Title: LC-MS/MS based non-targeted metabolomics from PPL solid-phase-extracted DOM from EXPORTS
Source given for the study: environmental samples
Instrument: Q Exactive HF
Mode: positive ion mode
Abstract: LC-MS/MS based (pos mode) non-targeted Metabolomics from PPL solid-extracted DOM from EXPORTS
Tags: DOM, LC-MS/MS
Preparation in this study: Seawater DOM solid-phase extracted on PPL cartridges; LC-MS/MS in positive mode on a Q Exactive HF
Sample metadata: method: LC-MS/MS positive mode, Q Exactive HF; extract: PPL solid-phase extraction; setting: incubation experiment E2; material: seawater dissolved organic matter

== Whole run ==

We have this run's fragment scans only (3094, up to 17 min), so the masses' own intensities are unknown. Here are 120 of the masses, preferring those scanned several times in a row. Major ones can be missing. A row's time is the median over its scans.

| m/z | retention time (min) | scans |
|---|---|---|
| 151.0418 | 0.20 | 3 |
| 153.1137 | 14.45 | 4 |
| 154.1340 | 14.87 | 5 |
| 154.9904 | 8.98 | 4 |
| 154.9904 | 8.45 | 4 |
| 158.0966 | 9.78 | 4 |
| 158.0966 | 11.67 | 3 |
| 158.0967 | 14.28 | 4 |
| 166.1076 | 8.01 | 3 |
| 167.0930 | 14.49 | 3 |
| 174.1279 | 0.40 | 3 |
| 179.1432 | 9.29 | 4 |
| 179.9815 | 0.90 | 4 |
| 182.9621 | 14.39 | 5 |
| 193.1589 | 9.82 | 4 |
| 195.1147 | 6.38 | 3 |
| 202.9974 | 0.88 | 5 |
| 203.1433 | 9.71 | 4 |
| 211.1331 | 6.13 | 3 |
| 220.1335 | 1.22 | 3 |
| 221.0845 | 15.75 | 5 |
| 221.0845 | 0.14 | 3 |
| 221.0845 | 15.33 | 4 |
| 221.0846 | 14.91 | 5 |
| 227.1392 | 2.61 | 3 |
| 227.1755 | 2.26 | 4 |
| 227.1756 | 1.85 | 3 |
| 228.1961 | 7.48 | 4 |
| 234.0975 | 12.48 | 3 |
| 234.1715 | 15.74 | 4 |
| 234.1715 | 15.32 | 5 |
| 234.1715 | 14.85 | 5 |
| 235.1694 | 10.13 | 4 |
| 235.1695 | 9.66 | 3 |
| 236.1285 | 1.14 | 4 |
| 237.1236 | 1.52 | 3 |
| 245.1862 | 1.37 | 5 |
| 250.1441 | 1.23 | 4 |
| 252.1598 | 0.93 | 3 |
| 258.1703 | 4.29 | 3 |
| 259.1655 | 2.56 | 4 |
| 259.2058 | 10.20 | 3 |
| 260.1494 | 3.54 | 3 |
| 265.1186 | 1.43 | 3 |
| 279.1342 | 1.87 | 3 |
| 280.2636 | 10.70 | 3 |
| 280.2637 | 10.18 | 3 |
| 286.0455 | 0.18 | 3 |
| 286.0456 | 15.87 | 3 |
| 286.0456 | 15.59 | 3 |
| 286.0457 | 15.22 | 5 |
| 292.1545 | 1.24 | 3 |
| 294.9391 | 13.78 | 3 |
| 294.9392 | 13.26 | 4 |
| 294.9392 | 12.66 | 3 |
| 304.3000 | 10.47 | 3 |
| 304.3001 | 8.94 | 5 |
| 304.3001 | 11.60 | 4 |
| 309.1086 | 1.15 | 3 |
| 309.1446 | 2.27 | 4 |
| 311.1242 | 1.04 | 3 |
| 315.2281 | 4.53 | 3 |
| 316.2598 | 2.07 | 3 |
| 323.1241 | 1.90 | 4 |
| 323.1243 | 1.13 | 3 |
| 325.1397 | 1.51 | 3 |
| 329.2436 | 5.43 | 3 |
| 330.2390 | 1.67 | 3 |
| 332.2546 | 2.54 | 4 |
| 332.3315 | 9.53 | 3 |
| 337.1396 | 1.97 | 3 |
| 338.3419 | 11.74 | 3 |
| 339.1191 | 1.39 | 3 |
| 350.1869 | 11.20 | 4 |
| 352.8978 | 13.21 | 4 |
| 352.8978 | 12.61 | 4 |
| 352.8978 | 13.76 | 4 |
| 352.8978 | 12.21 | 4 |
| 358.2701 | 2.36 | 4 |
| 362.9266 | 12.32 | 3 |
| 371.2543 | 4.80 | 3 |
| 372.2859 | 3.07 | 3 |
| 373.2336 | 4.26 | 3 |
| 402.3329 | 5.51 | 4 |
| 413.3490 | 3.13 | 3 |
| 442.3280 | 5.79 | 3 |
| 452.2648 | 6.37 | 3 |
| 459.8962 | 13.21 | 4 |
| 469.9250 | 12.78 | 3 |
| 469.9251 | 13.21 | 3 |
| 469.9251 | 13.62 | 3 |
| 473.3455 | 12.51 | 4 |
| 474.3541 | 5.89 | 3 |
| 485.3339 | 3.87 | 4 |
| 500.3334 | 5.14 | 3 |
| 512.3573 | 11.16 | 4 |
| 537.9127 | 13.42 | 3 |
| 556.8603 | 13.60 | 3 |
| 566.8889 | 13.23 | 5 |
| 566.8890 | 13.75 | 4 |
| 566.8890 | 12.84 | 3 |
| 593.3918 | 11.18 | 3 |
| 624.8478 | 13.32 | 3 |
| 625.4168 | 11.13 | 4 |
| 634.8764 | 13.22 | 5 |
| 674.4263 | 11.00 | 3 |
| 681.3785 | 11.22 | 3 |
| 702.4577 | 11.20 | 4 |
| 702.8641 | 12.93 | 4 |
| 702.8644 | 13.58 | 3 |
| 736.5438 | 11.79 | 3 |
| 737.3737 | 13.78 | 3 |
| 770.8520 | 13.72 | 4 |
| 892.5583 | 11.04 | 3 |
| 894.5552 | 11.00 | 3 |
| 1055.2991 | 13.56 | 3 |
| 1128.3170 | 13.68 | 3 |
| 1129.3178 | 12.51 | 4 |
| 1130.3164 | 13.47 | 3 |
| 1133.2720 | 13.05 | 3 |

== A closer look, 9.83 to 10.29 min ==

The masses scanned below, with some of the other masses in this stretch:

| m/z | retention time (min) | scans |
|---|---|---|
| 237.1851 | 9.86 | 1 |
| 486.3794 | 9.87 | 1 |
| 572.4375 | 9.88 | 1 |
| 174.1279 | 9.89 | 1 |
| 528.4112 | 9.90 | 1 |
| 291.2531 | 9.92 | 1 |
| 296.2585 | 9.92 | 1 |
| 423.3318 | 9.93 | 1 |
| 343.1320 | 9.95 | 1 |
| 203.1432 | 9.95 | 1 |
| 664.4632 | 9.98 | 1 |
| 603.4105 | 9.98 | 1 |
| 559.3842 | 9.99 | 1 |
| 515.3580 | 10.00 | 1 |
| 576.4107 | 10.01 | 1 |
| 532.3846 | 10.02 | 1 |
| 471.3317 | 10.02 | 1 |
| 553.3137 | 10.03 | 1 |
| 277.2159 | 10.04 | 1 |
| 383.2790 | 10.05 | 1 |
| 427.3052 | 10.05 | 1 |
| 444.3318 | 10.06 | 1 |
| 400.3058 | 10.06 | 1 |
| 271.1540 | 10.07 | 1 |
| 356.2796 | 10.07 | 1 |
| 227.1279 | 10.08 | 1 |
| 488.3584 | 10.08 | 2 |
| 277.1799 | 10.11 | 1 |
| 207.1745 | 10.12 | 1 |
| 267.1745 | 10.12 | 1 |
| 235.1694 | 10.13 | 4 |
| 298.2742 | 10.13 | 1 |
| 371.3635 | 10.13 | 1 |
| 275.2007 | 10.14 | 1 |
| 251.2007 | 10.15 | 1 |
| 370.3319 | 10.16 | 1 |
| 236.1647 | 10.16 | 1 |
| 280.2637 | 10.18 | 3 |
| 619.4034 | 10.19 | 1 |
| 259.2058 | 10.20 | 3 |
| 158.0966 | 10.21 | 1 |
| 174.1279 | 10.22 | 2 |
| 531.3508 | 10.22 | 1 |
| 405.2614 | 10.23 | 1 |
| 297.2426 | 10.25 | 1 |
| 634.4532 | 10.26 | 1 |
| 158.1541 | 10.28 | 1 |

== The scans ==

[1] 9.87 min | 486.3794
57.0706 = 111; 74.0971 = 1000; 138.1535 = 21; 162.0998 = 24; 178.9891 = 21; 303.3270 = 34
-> Small ions: 74.0971 C4H12N+. Tentative formulas, best first: C27H52NO6+, score 0.46. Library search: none.

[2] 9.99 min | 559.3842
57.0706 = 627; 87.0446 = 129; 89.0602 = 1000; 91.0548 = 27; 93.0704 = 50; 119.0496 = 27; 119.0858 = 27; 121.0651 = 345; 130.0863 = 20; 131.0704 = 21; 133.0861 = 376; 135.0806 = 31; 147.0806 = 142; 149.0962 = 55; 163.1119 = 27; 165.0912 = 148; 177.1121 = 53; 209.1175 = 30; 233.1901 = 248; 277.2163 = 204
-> [M+H]+ of C30H54O9, probably Anapoe-X-114, CC(C)(C)CC(C)(C)c1ccc(OCCOCCOCCOCCOCCOCCOCCOCCO)cc1. (p = 0.70). Class: Benzene and substituted derivatives.
Assigned peaks: 57.0706 C4H9+ from *C(C)(C)C; 87.0446 C4H7O2+; 89.0602 C4H9O2+ from *CCOCCO; 93.0704 C7H9+; 121.0651 C8H9O+; 133.0861 C6H13O3+ from *CCOCCOCCO; 147.0806 C10H11O+; 149.0962 C10H13O+; 165.0912 C10H13O2+; 177.1121 C8H17O4+ from *CCOCCOCCOCCO; 233.1901 C16H25O+ from *CCOc1ccc(C(C)(C)CC(C)(C)C)cc1; 277.2163 C18H29O2+ from *CCOCCOc1ccc(C(C)(C)CC(C)(C)C)cc1
Ranked candidates for C30H54O9 [M+H]+: Anapoe-X-114, CC(C)(C)CC(C)(C)c1ccc(OCCOCCOCCOCCOCCOCCOCCOCCO)cc1, p=0.70; not listed, p=0.30

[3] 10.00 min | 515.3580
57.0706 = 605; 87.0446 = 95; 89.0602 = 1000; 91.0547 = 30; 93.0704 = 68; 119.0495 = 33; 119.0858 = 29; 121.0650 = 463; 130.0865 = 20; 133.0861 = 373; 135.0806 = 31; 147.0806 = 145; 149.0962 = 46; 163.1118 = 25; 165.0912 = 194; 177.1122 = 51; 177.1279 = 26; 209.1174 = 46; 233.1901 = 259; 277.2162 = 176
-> [M+H]+ of C28H50O8, probably CC(C)(C)CC(C)(C)c1ccc(OCCOCCOCCOCCOCCOCCOCCO)cc1. (p = 0.72). Class: Benzene and substituted derivatives.
Assigned peaks: 57.0706 C4H9+ from *C(C)(C)C; 87.0446 C4H7O2+; 93.0704 C7H9+; 121.0650 C8H9O+; 147.0806 C10H11O+; 149.0962 C10H13O+; 165.0912 C10H13O2+; 209.1174 C12H17O3+; 233.1901 C16H25O+ from *CCOc1ccc(C(C)(C)CC(C)(C)C)cc1; 277.2162 C18H29O2+ from *CCOCCOc1ccc(C(C)(C)CC(C)(C)C)cc1
Ranked candidates for C28H50O8 [M+H]+: CC(C)(C)CC(C)(C)c1ccc(OCCOCCOCCOCCOCCOCCOCCO)cc1, p=0.72; not listed, p=0.28

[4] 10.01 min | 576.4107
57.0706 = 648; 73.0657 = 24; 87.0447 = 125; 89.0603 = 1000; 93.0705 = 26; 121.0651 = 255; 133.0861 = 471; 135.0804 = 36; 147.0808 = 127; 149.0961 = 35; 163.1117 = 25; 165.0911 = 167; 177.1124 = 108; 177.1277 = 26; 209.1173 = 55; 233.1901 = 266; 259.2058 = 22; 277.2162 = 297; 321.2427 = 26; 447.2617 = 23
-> Comes out with scan 2, and together they fit one molecule, C30H54O9, as [M+H]+ there and [M+NH4]+ here. [M+NH4]+ of C30H54O9; best candidate, uncertain: Anapoe-X-114, CC(C)(C)CC(C)(C)c1ccc(OCCOCCOCCOCCOCCOCCOCCOCCO)cc1. (p = 0.53).
Assigned peaks: 57.0706 C4H9+; 87.0447 C4H7O2+; 89.0603 C4H9O2+; 121.0651 C8H9O+; 133.0861 C6H13O3+; 147.0808 C10H11O+; 165.0911 C10H13O2+; 177.1124 C8H17O4+; 209.1173 C12H17O3+; 233.1901 C16H25O+; 277.2162 C18H29O2+
Ranked candidates for C30H54O9 [M+NH4]+: Anapoe-X-114, CC(C)(C)CC(C)(C)c1ccc(OCCOCCOCCOCCOCCOCCOCCOCCO)cc1, p=0.53; CCCCCCCCc1ccc(OCCOCCOCCOCCOCCOCCOCCOCCO)cc1, p=0.11; not listed, p=0.36

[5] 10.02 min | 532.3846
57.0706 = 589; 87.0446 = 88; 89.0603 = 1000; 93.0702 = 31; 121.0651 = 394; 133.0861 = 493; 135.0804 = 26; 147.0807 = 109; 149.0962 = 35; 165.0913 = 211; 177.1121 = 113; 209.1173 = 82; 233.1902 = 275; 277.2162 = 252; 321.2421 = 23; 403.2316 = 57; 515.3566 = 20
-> Appears at about the same time as scan 3, and together they fit one molecule, C28H50O8, as [M+H]+ there and [M+NH4]+ here. [M+NH4]+ of C28H50O8, probably CC(C)(C)CC(C)(C)c1ccc(OCCOCCOCCOCCOCCOCCOCCO)cc1. (p = 0.78). Class: Benzene and substituted derivatives.
Assigned peaks: 57.0706 C4H9+ from *C(C)(C)C; 87.0446 C4H7O2+; 121.0651 C8H9O+; 147.0807 C10H11O+; 165.0913 C10H13O2+; 209.1173 C12H17O3+; 233.1902 C16H25O+ from *CCOc1ccc(C(C)(C)CC(C)(C)C)cc1; 277.2162 C18H29O2+ from *CCOCCOc1ccc(C(C)(C)CC(C)(C)C)cc1
Ranked candidates for C28H50O8 [M+NH4]+: CC(C)(C)CC(C)(C)c1ccc(OCCOCCOCCOCCOCCOCCOCCO)cc1, p=0.78; not listed, p=0.22

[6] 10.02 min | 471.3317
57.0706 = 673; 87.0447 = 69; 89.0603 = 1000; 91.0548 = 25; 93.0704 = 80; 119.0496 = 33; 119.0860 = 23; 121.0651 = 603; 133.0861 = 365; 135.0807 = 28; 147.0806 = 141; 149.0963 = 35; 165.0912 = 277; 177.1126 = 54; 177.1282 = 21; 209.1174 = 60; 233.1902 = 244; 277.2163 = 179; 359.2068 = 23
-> [M+H]+ of C26H46O7, probably CC(C)(C)CC(C)(C)c1ccc(OCCOCCOCCOCCOCCOCCO)cc1. (p = 0.77). Class: Benzene and substituted derivatives.
Assigned peaks: 57.0706 C4H9+ from *C(C)(C)C; 87.0447 C4H7O2+; 93.0704 C7H9+; 121.0651 C8H9O+; 147.0806 C10H11O+; 165.0912 C10H13O2+; 209.1174 C12H17O3+; 233.1902 C16H25O+ from *CCOc1ccc(C(C)(C)CC(C)(C)C)cc1; 277.2163 C18H29O2+ from *CCOCCOc1ccc(C(C)(C)CC(C)(C)C)cc1
Ranked candidates for C26H46O7 [M+H]+: CC(C)(C)CC(C)(C)c1ccc(OCCOCCOCCOCCOCCOCCO)cc1, p=0.77; not listed, p=0.23

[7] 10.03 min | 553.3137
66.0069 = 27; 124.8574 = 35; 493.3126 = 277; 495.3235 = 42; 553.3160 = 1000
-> Comes out with scan 3, and together they fit one molecule, C28H50O8, as [M+H]+ there and [M+K]+ here. So this ion is probably C28H50KO8+.

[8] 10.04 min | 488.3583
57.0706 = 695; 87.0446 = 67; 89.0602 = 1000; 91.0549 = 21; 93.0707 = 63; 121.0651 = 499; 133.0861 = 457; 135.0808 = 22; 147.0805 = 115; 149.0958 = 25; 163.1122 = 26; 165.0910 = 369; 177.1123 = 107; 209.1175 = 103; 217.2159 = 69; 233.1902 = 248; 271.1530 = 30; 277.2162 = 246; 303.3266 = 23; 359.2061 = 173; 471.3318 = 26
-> Appears at about the same time as scan 6, and the two masses fit one molecule, C26H46O7, as [M+H]+ there and [M+NH4]+ here. [M+NH4]+ of C26H46O7, probably CC(C)(C)CC(C)(C)c1ccc(OCCOCCOCCOCCOCCOCCO)cc1. (p = 0.78). Class: Benzene and substituted derivatives.
Assigned peaks: 57.0706 C4H9+ from *C(C)(C)C; 87.0446 C4H7O2+; 93.0707 C7H9+; 121.0651 C8H9O+; 147.0805 C10H11O+; 165.0910 C10H13O2+; 209.1175 C12H17O3+; 233.1902 C16H25O+ from *CCOc1ccc(C(C)(C)CC(C)(C)C)cc1
Ranked candidates for C26H46O7 [M+NH4]+: CC(C)(C)CC(C)(C)c1ccc(OCCOCCOCCOCCOCCOCCO)cc1, p=0.78; not listed, p=0.22

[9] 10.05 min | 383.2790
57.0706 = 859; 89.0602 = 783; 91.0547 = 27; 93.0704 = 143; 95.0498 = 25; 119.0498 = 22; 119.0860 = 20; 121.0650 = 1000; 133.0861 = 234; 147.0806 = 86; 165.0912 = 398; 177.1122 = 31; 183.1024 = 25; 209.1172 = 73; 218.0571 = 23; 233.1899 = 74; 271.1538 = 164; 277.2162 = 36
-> [M+H]+ of C22H38O5, probably Triton X-45(n=4), CC(C)(C)CC(C)(C)c1ccc(OCCOCCOCCOCCO)cc1. (p = 0.77). Class: Benzene and substituted derivatives.
Assigned peaks: 57.0706 C4H9+ from *C(C)(C)C; 93.0704 C7H9+; 121.0650 C8H9O+; 147.0806 C10H11O+; 165.0912 C10H13O2+; 209.1172 C12H17O3+ loss of C10H22O2; 233.1899 C16H25O+ from *CCOc1ccc(C(C)(C)CC(C)(C)C)cc1
Ranked candidates for C22H38O5 [M+H]+: Triton X-45(n=4), CC(C)(C)CC(C)(C)c1ccc(OCCOCCOCCOCCO)cc1, p=0.77; not listed, p=0.23

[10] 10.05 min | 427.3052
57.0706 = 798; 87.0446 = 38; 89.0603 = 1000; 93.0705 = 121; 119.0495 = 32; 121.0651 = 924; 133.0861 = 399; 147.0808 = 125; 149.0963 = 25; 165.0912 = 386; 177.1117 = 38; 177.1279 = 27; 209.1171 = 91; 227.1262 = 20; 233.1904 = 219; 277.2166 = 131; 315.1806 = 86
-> [M+H]+ of C24H42O6; best candidate, uncertain: CC(C)(C)CC(C)(C)c1ccc(OCCOCCOCCOCCOCCO)cc1. (p = 0.69). Class: Benzene and substituted derivatives.
Assigned peaks: 57.0706 C4H9+; 93.0705 C7H9+; 121.0651 C8H9O+; 147.0808 C10H11O+; 165.0912 C10H13O2+; 209.1171 C12H17O3+; 233.1904 C16H25O+ loss of C8H18O5; 277.2166 C18H29O2+ loss of C6H14O4; 315.1806 C16H27O6+ loss of C8H16
Ranked candidates for C24H42O6 [M+H]+: CC(C)(C)CC(C)(C)c1ccc(OCCOCCOCCOCCOCCO)cc1, p=0.69; not listed, p=0.31

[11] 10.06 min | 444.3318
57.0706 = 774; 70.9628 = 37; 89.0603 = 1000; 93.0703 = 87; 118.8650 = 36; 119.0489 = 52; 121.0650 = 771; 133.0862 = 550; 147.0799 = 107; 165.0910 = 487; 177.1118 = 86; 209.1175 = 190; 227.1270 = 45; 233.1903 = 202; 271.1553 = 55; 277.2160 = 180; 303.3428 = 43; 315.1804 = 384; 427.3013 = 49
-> Appears at about the same time as scan 10, and the two masses fit one molecule, C24H42O6, as [M+H]+ there and [M+NH4]+ here. [M+NH4]+ of C24H42O6, probably CC(C)(C)CC(C)(C)c1ccc(OCCOCCOCCOCCOCCO)cc1. (p = 0.77). Class: Benzene and substituted derivatives.
Assigned peaks: 57.0706 C4H9+ from *C(C)(C)C; 93.0703 C7H9+; 119.0489 C8H7O+; 121.0650 C8H9O+; 165.0910 C10H13O2+; 209.1175 C12H17O3+; 233.1903 C16H25O+ from *CCOc1ccc(C(C)(C)CC(C)(C)C)cc1; 271.1553 C14H23O5+ loss of C10H23NO; 315.1804 C16H27O6+ from *c1ccc(OCCOCCOCCOCCOCCO)cc1
Ranked candidates for C24H42O6 [M+NH4]+: CC(C)(C)CC(C)(C)c1ccc(OCCOCCOCCOCCOCCO)cc1, p=0.77; not listed, p=0.23

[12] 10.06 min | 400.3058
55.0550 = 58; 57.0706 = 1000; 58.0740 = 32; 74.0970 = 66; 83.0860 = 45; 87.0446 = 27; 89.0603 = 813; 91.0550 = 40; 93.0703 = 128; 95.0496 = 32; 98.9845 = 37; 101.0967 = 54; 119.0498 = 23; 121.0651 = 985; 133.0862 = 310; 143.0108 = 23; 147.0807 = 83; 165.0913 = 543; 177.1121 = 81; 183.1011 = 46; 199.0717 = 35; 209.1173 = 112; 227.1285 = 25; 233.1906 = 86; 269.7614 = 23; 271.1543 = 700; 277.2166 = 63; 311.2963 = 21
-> Comes out with scan 9, and the two masses fit one molecule, C22H38O5, as [M+H]+ there and [M+NH4]+ here. [M+NH4]+ of C22H38O5, probably Triton X-45(n=4), CC(C)(C)CC(C)(C)c1ccc(OCCOCCOCCOCCO)cc1. (p = 0.79). Class: Benzene and substituted derivatives.
Assigned peaks: 55.0550 C4H7+; 57.0706 C4H9+ from *C(C)(C)C; 83.0860 C6H11+; 93.0703 C7H9+; 101.0967 C6H13O+; 121.0651 C8H9O+; 147.0807 C10H11O+; 165.0913 C10H13O2+; 209.1173 C12H17O3+; 271.1543 C14H23O5+ from *c1ccc(OCCOCCOCCOCCO)cc1
Ranked candidates for C22H38O5 [M+NH4]+: Triton X-45(n=4), CC(C)(C)CC(C)(C)c1ccc(OCCOCCOCCOCCO)cc1, p=0.79; not listed, p=0.21

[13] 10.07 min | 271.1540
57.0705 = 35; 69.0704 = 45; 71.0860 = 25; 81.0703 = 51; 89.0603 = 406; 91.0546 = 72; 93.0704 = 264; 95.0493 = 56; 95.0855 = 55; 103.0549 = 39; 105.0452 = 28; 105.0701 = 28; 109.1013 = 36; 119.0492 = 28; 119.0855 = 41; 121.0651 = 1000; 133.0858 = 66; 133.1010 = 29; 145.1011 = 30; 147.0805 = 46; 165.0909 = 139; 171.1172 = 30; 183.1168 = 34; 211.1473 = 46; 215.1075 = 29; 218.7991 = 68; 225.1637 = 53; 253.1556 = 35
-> Ion formula C14H23O5+; adduct and structure open. (p = 1.00). Class: Phenol ethers. Possibly formed in the source.
Assigned peaks: 69.0704 C5H9+; 81.0703 C6H9+ loss of C8H14O5; 89.0603 C4H9O2+ loss of C10H14O3; 91.0546 C7H7+ loss of C7H16O5; 93.0704 C7H9+ loss of C7H14O5; 95.0493 C6H7O+ loss of C8H16O4; 95.0855 C7H11+ loss of C7H12O5; 119.0855 C9H11+ loss of C5H12O5; 121.0651 C8H9O+ loss of C6H14O4; 133.0858 C6H13O3+ loss of C8H10O2; 147.0805 C10H11O+; 165.0909 C10H13O2+ loss of C4H10O3

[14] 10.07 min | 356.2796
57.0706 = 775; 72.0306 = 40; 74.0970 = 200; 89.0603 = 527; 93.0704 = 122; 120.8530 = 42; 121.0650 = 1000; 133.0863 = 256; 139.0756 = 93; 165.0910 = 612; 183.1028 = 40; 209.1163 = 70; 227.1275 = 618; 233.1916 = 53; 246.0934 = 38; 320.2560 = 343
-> [M+NH4]+ of C20H34O4, probably CC(C)(C)CC(C)(C)c1ccc(OCCOCCOCCO)cc1. (p = 0.71). Class: Benzene and substituted derivatives.
Assigned peaks: 57.0706 C4H9+ from *C(C)(C)C; 93.0704 C7H9+; 121.0650 C8H9O+; 139.0756 C8H11O2+; 165.0910 C10H13O2+
Ranked candidates for C20H34O4 [M+NH4]+: CC(C)(C)CC(C)(C)c1ccc(OCCOCCOCCO)cc1, p=0.71; not listed, p=0.29

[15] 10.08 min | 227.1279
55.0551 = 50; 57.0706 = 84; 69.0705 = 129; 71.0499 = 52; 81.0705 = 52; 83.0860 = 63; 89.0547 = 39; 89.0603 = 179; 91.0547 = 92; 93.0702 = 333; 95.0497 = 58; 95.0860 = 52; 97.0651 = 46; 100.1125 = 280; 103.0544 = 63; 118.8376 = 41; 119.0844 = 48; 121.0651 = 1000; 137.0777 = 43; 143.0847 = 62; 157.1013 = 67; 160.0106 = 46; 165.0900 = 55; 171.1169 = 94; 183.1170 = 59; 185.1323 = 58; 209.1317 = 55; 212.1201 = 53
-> [M+H]+ of C12H18O4; best candidate, uncertain: 2-[2-(2-phenoxyethoxy)ethoxy]ethanol, OCCOCCOCCOc1ccccc1. (p = 0.61).
Assigned peaks: 55.0551 C4H7+ loss of C8H12O4; 57.0706 C4H9+ loss of C8H10O4; 69.0705 C5H9+ loss of C7H10O4; 71.0499 C4H7O+ loss of C8H12O3; 81.0705 C6H9+ loss of C6H10O4; 83.0860 C6H11+ loss of C6H8O4; 89.0603 C4H9O2+ loss of C8H10O2; 91.0547 C7H7+ loss of C5H12O4; 93.0702 C7H9+ loss of C5H10O4; 95.0497 C6H7O+ loss of C6H12O3; 95.0860 C7H11+ loss of C5H8O4; 97.0651 C6H9O+ loss of C6H10O3; 103.0544 C8H7+; 121.0651 C8H9O+ loss of C4H10O3
Ranked candidates for C12H18O4 [M+H]+: 2-[2-(2-phenoxyethoxy)ethoxy]ethanol, OCCOCCOCCOc1ccccc1, p=0.61; not listed, p=0.39

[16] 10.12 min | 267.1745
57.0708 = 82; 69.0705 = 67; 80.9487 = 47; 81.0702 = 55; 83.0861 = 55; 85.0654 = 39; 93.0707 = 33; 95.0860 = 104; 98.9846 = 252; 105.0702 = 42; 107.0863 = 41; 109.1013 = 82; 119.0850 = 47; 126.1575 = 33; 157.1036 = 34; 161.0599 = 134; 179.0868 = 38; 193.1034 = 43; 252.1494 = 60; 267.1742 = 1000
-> Ion formula C19H23O+; adduct and structure open. Another ion of the same compound would help confirm this. (p = 0.94).
Assigned peaks: 57.0708 C4H9+; 69.0705 C5H9+ loss of C14H14O; 81.0702 C6H9+ loss of C13H14O; 83.0861 C6H11+ loss of C13H12O; 85.0654 C5H9O+ loss of C14H14; 93.0707 C7H9+ loss of C12H14O; 95.0860 C7H11+ loss of C12H12O; 105.0702 C8H9+ loss of C11H14O; 107.0863 C8H11+ loss of C11H12O; 109.1013 C8H13+ loss of C11H10O; 119.0850 C9H11+ loss of C10H12O; 179.0868 C14H11+ loss of C5H12O; 267.1742 C19H23O+ precursor

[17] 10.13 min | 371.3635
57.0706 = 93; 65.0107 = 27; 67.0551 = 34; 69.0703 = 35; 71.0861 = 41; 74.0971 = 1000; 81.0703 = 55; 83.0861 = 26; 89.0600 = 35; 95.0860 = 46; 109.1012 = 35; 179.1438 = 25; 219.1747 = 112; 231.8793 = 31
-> Best ion formula, uncertain: C22H47N2O2+. (p = 0.86).
Assigned peaks: 57.0706 C4H9+; 71.0861 C5H11+; 74.0971 C4H12N+; 81.0703 C6H9+; 95.0860 C7H11+

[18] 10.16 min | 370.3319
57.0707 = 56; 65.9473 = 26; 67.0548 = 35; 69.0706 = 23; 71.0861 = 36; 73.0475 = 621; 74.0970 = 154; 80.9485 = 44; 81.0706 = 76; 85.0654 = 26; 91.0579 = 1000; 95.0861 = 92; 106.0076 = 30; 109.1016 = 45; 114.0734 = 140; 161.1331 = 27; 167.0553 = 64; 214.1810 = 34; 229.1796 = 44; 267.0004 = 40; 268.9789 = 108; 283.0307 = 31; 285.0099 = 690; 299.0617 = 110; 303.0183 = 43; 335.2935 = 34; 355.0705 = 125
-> Best ion formula, uncertain: C22H44NO3+. Some main peaks are unassigned, so the spectrum may be mixed.

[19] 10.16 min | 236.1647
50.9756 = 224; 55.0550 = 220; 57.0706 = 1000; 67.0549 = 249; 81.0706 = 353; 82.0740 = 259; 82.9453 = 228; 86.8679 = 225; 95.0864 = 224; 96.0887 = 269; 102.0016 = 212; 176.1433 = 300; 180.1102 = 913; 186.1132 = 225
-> Precursor loses C2H4O2 to 176.1433. Small ions: 81.0706 C6H9+, 67.0549 C5H7+. No formula scored well. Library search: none.

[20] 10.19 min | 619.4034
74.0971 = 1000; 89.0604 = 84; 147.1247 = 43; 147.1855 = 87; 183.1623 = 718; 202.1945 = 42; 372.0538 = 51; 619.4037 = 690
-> Ion formula C30H60NaO11+; adduct and structure open. Another ion of the same compound would help confirm this. Some main peaks are unassigned, so the spectrum may be mixed.

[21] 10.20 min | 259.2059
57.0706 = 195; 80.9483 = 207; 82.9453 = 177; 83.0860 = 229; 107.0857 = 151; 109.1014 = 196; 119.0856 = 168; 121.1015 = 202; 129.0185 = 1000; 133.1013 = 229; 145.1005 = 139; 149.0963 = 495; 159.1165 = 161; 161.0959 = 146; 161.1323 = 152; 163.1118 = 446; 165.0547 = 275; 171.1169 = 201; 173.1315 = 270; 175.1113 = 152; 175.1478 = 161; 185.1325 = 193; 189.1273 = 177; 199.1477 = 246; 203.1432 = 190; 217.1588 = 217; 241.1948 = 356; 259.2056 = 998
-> Ion formula C18H27O+; adduct and structure open. (p = 0.99).
Assigned peaks: 57.0706 C4H9+; 83.0860 C6H11+ loss of C12H16O; 107.0857 C8H11+ loss of C10H16O; 109.1014 C8H13+ loss of C10H14O; 119.0856 C9H11+ loss of C9H16O; 121.1015 C9H13+ loss of C9H14O; 133.1013 C10H13+ loss of C8H14O; 149.0963 C10H13O+ loss of C8H14; 159.1165 C12H15+ loss of C6H12O; 161.0959 C11H13O+ loss of C7H14; 161.1323 C12H17+ loss of C6H10O; 163.1118 C11H15O+ loss of C7H12; 171.1169 C13H15+ loss of C5H12O; 175.1478 C13H19+ loss of C5H8O; 185.1325 C14H17+ loss of C4H10O; 189.1273 C13H17O+ loss of C5H10; 203.1432 C14H19O+ loss of C4H8; 217.1588 C15H21O+ loss of C3H6; 259.2056 C18H27O+ precursor

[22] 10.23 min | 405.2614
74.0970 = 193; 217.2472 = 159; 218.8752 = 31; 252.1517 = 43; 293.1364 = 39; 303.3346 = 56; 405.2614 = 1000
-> Ion formula C22H38NaO5+; adduct and structure open. Another ion of the same compound would help confirm this.

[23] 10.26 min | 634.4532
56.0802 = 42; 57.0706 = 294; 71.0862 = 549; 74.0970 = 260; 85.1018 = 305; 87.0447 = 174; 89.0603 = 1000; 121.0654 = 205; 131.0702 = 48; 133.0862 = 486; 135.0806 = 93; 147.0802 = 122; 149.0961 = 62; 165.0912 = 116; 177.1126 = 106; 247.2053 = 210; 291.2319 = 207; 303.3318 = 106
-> Ion formula C33H64NO10+; adduct and structure open. (p = 1.00).
Assigned peaks: 57.0706 C4H9+; 71.0862 C5H11+; 85.1018 C6H13+; 87.0447 C4H7O2+; 89.0603 C4H9O2+; 121.0654 C8H9O+; 131.0702 C6H11O3+; 133.0862 C6H13O3+; 135.0806 C9H11O+; 147.0802 C10H11O+; 149.0961 C10H13O+; 165.0912 C10H13O2+; 177.1126 C8H17O4+; 291.2319 C19H31O2+

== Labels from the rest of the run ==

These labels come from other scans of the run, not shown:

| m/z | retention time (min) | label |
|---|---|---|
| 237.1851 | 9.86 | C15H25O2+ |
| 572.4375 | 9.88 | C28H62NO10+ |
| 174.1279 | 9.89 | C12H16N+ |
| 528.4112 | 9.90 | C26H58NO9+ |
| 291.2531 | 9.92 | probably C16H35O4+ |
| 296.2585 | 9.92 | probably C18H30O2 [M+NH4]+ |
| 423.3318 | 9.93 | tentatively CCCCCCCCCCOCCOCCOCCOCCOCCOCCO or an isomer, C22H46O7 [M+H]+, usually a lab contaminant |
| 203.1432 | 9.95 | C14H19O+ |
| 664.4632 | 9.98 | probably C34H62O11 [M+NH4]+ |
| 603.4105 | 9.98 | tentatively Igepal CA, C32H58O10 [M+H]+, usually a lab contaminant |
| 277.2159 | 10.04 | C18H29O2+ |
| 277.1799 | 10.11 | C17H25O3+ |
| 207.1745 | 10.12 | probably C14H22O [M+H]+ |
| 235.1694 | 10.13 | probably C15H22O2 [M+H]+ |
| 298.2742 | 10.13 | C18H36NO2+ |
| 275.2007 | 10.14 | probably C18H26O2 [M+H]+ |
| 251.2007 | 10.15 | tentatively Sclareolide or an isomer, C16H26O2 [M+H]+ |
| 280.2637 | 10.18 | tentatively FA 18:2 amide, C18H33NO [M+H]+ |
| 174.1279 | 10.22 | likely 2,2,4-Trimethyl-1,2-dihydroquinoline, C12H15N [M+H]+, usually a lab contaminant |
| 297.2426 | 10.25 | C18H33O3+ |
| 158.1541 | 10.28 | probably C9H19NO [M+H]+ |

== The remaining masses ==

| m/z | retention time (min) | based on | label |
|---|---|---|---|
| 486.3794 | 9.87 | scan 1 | unknown |
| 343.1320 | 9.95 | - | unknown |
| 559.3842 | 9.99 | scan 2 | likely Anapoe-X-114, C30H54O9 [M+H]+, usually a lab contaminant |
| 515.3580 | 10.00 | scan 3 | likely CC(C)(C)CC(C)(C)c1ccc(OCCOCCOCCOCCOCCOCCOCCO)cc1, C28H50O8 [M+H]+, usually a lab contaminant |
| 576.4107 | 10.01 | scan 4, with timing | probably [M+NH4]+ of the molecule that gives 559.3842 (likely Anapoe-X-114), usually a lab contaminant |
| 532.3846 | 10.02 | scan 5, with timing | probably [M+NH4]+ of the molecule that gives 515.3580 (C28H50O8), usually a lab contaminant |
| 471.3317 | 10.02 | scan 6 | likely CC(C)(C)CC(C)(C)c1ccc(OCCOCCOCCOCCOCCOCCO)cc1, C26H46O7 [M+H]+, usually a lab contaminant |
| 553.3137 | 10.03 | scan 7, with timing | probably [M+K]+ of the molecule that gives 515.3580 (C28H50O8), usually a lab contaminant |
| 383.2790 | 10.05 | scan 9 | likely Triton X-45(n=4), C22H38O5 [M+H]+, usually a lab contaminant |
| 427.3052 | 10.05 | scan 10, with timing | probably [M+H]+ of the molecule that gives 444.3318 (likely CC(C)(C)CC(C)(C)c1ccc(OCCOCCOCCOCCOCCO)cc1), usually a lab contaminant |
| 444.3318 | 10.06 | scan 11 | likely CC(C)(C)CC(C)(C)c1ccc(OCCOCCOCCOCCOCCO)cc1, C24H42O6 [M+NH4]+, usually a lab contaminant |
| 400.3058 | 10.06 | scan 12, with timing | probably [M+NH4]+ of the molecule that gives 383.2790 (likely Triton X-45(n=4)), usually a lab contaminant |
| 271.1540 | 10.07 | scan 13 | C14H23O5+ |
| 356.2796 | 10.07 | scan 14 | likely CC(C)(C)CC(C)(C)c1ccc(OCCOCCOCCO)cc1, C20H34O4 [M+NH4]+, usually a lab contaminant |
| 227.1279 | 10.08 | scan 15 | tentatively 2-[2-(2-phenoxyethoxy)ethoxy]ethanol, C12H18O4 [M+H]+, usually a lab contaminant |
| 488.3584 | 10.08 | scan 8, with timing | probably [M+NH4]+ of the molecule that gives 471.3317 (C26H46O7), usually a lab contaminant |
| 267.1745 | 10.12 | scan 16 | probably C19H23O+ |
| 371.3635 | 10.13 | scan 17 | tentatively C22H47N2O2+ |
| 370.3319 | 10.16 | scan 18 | tentatively C22H44NO3+ (the spectrum may be mixed) |
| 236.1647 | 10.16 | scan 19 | unknown |
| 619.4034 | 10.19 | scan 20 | probably C30H60NaO11+ (the spectrum may be mixed) |
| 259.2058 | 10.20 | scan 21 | C18H27O+ |
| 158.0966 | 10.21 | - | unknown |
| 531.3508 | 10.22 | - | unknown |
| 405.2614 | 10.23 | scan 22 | probably C22H38NaO5+ |
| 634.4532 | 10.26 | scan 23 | C33H64NO10+ |

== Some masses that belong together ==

- At 9.99 min, 2 masses probably come from one molecule, likely Anapoe-X-114 (C30H54O9), usually a lab contaminant: 559.3842 [M+H]+ and 576.4107 [M+NH4]+.
- At 10.00 min, 3 masses probably come from one molecule, likely CC(C)(C)CC(C)(C)c1ccc(OCCOCCOCCOCCOCCOCCOCCO)cc1 (C28H50O8), usually a lab contaminant: 515.3580 [M+H]+, 532.3846 [M+NH4]+ and 553.3137 [M+K]+.
- At 10.02 min, 2 masses probably come from one molecule, likely CC(C)(C)CC(C)(C)c1ccc(OCCOCCOCCOCCOCCOCCO)cc1 (C26H46O7), usually a lab contaminant: 471.3317 [M+H]+ and 488.3584 [M+NH4]+.
- At 10.05 min, 2 masses probably come from one molecule, likely Triton X-45(n=4) (C22H38O5), usually a lab contaminant: 383.2790 [M+H]+ and 400.3058 [M+NH4]+.
- At 10.06 min, 2 masses probably come from one molecule, likely CC(C)(C)CC(C)(C)c1ccc(OCCOCCOCCOCCOCCO)cc1 (C24H42O6), usually a lab contaminant: 444.3318 [M+NH4]+ and 427.3052 [M+H]+.